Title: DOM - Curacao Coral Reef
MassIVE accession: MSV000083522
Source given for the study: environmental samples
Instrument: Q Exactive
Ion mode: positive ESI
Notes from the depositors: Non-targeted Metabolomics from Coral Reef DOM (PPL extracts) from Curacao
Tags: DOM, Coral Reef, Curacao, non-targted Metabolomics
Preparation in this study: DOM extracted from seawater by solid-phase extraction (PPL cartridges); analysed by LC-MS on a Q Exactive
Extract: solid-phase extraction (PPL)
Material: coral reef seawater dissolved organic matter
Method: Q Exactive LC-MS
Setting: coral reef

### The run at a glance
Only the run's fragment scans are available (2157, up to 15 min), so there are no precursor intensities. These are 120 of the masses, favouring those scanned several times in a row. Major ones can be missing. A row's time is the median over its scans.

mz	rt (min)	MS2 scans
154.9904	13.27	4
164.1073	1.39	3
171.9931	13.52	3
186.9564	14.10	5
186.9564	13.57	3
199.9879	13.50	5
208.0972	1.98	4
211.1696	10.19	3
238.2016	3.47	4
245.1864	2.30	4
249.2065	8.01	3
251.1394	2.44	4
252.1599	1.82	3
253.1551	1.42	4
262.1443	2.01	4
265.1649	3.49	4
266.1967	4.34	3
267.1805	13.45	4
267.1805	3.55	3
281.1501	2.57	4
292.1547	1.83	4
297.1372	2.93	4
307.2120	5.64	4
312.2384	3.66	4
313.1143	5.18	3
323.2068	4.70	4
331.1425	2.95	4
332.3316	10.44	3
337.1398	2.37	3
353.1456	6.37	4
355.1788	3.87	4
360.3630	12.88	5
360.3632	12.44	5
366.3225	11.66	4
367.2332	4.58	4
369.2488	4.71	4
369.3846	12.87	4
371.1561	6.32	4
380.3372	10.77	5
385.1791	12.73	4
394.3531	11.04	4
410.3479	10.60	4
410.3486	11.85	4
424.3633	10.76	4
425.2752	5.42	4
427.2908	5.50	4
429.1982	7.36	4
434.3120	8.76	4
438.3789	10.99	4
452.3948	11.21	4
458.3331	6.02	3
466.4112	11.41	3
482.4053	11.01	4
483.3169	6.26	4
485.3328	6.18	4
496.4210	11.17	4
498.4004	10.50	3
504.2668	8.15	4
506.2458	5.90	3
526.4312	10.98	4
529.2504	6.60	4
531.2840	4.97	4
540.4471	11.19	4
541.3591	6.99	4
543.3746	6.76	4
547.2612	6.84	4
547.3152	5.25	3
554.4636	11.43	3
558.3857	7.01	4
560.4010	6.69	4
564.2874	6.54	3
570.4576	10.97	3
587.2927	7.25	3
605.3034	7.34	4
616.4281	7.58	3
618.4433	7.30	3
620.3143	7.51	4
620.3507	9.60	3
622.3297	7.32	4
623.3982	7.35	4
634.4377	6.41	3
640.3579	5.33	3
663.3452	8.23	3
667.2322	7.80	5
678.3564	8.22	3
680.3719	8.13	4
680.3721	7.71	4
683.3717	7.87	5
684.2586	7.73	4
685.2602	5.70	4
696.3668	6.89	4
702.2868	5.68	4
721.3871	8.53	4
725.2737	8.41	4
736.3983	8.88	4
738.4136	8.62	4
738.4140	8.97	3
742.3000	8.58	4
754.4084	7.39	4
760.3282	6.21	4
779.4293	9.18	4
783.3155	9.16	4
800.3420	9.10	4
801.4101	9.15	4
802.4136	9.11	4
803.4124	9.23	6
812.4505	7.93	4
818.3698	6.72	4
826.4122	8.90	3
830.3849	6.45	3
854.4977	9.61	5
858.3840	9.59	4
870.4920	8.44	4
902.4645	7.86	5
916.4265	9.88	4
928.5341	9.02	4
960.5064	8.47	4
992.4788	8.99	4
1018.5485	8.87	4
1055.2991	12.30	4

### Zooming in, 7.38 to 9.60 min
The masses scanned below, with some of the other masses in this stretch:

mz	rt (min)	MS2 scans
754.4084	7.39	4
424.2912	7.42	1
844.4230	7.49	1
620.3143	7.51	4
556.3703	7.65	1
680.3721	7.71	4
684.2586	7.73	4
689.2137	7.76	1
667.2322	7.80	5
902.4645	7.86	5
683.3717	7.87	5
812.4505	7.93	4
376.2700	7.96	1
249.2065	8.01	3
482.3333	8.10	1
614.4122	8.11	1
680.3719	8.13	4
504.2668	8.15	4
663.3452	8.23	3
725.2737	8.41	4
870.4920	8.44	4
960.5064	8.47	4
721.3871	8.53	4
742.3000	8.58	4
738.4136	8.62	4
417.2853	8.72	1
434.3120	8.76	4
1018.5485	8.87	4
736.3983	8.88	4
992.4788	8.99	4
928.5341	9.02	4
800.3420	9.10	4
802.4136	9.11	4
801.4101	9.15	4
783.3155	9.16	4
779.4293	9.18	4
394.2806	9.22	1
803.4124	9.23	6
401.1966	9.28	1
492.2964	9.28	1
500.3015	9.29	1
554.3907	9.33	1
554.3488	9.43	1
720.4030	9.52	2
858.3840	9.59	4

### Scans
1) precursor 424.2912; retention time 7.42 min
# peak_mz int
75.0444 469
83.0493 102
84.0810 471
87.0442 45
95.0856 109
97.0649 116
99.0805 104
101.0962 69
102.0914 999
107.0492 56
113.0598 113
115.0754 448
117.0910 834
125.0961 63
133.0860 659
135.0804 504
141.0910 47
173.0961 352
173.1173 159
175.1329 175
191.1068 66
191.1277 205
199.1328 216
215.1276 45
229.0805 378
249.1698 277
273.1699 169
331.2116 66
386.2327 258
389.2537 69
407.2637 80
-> Ion formula C20H42NO8+; adduct and structure open. (p = 0.91)

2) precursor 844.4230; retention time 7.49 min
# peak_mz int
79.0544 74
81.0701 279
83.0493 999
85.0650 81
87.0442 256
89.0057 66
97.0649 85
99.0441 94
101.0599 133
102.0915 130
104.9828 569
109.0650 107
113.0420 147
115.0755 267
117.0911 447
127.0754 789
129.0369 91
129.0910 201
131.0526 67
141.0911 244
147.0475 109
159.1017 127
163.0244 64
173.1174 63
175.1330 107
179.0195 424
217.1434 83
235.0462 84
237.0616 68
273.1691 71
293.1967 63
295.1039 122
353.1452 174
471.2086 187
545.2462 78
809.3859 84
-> Small ions: 127.0754 C7H11O2+, 117.0911 C6H13O2+, 115.0755 C6H11O2+, 83.0493 C5H7O+, 81.0701 C6H9+.

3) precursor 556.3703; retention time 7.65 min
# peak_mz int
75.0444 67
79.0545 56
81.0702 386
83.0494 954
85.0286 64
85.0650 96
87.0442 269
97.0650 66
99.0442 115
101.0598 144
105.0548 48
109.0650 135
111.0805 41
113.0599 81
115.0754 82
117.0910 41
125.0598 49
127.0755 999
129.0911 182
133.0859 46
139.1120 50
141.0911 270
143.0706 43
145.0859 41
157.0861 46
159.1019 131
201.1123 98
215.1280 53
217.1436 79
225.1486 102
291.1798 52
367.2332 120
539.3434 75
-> Peaks explained: 141.0911 C8H13O2+, 129.0911 C7H13O2+, 127.0755 C7H11O2+, 87.0442 C4H7O2+, 83.0494 C5H7O+, 81.0702 C6H9+. Likely formula C26H50O11 ([M+NH4]+, ion C26H54NO11+). (p = 0.96)

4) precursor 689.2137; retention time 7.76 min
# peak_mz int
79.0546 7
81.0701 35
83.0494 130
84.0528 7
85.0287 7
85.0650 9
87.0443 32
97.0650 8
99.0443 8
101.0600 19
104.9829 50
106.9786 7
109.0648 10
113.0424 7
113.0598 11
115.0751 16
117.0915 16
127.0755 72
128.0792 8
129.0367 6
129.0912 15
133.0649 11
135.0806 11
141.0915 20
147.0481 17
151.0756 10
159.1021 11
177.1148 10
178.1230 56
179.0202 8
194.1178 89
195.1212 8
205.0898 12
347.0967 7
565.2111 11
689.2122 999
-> Small ions: 141.0915 C8H13O2+, 127.0755 C7H11O2+, 87.0443 C4H7O2+, 83.0494 C5H7O+, 81.0701 C6H9+.

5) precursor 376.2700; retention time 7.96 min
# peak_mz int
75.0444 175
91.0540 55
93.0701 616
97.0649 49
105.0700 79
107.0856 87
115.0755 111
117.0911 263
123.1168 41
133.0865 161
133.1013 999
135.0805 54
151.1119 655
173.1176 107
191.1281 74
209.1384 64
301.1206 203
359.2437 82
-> Likely formula C19H34O6 ([M+NH4]+, ion C19H38NO6+). (p = 0.99)

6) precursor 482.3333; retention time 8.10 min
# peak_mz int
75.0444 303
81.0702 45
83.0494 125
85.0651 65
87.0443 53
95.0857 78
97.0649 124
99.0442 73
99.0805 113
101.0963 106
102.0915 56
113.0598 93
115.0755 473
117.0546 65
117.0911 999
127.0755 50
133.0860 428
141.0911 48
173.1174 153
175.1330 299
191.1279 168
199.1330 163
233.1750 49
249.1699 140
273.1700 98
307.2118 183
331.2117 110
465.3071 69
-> Peaks explained: 307.2118 C15H31O6+, 175.1330 C9H19O3+, 133.0860 C6H13O3+, 117.0911 C6H13O2+, 115.0755 C6H11O2+, 75.0444 C3H7O2+. Likely formula C23H44O9 ([M+NH4]+, ion C23H48NO9+). (p = 0.98)

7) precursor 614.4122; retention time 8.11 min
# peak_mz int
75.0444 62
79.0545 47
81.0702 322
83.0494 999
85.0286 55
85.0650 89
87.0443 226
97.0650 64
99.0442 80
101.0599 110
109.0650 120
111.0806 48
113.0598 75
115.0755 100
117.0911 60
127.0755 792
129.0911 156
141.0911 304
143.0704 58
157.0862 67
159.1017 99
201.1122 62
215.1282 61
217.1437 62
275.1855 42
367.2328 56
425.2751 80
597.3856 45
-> Assigned ions: 141.0911 C8H13O2+, 129.0911 C7H13O2+, 127.0755 C7H11O2+, 87.0443 C4H7O2+, 83.0494 C5H7O+, 81.0702 C6H9+. Likely formula C29H56O12 ([M+NH4]+, ion C29H60NO12+). (p = 0.98)

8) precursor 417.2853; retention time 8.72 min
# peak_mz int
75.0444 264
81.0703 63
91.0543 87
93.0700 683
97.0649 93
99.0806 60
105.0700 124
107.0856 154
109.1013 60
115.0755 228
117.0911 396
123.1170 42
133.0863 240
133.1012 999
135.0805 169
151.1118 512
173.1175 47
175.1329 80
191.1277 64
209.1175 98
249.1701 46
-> Fragments: 151.1118 C10H15O+, 133.1012 C10H13+, 117.0911 C6H13O2+, 93.0700 C7H9+. Ion formula C22H41O7+; adduct and structure open. (p = 0.95)

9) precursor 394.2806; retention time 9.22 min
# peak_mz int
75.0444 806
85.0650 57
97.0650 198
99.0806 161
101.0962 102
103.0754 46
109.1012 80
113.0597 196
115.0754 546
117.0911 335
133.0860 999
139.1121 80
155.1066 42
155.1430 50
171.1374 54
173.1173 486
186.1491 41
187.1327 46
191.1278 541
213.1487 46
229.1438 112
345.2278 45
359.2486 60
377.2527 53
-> Peaks explained: 191.1278 C9H19O4+, 133.0860 C6H13O3+, 115.0754 C6H11O2+, 75.0444 C3H7O2+. Likely formula C19H36O7 ([M+NH4]+, ion C19H40NO7+). (p = 0.95)

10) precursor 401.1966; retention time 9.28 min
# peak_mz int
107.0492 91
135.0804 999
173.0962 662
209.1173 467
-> Tentative composition C23H29O6+. (p = 0.79)

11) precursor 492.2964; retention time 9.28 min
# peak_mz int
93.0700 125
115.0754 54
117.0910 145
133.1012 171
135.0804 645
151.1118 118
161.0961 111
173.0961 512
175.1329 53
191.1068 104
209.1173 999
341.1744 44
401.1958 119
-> Likely formula C27H38O7 ([M+NH4]+, ion C27H42NO7+). (p = 0.98)

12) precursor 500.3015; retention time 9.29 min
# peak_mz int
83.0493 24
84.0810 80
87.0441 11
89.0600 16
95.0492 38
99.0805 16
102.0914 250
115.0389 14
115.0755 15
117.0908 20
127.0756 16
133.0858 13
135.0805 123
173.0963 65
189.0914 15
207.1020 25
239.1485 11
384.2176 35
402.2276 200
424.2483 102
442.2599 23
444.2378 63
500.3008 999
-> Mass differences fit C4H8 to 444.2378. Assigned product ions: 402.2276 C23H32NO5+, 102.0914 C5H12NO+. Tentative composition C29H42NO6+. (p = 0.89)

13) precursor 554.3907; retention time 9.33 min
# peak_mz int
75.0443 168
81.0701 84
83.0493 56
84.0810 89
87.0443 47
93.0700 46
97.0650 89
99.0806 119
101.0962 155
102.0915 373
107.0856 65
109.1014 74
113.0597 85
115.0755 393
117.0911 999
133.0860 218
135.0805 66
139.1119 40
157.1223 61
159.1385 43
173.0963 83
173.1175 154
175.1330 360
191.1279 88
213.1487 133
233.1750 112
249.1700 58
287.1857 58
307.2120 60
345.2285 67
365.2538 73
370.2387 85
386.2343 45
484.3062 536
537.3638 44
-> Peaks explained: 175.1330 C9H19O3+, 117.0911 C6H13O2+, 115.0755 C6H11O2+. Ion formula C27H56NO10+; adduct and structure open. (p = 0.91)

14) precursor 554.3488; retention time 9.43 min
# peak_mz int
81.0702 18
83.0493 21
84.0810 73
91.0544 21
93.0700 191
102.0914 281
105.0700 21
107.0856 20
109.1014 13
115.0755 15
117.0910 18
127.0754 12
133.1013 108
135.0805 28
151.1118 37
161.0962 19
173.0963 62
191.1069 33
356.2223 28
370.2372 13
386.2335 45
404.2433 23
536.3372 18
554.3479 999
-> Likely formula C33H47NO6 ([M+H]+, ion C33H48NO6+). (p = 0.87)

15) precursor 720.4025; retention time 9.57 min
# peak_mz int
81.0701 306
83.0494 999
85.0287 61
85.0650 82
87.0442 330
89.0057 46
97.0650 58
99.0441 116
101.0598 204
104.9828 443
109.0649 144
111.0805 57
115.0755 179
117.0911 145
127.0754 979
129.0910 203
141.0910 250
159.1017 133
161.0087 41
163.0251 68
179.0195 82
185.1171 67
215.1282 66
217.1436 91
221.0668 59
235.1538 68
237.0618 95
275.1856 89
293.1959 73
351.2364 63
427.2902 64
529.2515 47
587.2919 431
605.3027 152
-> Small ions: 141.0910 C8H13O2+, 127.0754 C7H11O2+, 87.0442 C4H7O2+, 83.0494 C5H7O+, 81.0701 C6H9+.

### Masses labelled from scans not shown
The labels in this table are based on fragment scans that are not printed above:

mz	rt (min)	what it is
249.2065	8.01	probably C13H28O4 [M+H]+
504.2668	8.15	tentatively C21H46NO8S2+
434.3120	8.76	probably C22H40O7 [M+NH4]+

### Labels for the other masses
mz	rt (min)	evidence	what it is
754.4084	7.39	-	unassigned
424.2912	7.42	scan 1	C20H42NO8+
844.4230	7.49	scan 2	unassigned
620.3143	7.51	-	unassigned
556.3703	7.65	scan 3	probably C26H50O11 [M+NH4]+
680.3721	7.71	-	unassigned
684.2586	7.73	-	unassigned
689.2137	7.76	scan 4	unassigned
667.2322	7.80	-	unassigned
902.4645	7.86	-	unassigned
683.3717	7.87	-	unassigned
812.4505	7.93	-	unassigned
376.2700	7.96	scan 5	probably C19H34O6 [M+NH4]+
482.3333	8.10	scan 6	probably C23H44O9 [M+NH4]+
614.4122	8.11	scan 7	probably C29H56O12 [M+NH4]+
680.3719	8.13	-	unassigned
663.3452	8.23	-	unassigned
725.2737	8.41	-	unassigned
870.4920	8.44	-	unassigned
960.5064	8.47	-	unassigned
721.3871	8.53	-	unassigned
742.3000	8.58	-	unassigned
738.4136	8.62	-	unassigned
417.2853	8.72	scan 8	C22H41O7+
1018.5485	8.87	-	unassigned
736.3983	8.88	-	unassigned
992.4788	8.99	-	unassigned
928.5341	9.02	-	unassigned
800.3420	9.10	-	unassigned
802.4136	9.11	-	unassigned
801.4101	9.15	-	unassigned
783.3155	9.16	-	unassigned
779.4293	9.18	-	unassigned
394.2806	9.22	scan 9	probably C19H36O7 [M+NH4]+
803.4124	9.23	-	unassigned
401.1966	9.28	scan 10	tentatively C23H29O6+
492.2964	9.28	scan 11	probably C27H38O7 [M+NH4]+
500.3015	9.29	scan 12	tentatively C29H42NO6+
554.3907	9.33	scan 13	C27H56NO10+
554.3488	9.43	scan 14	probably C33H47NO6 [M+H]+
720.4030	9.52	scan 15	unassigned
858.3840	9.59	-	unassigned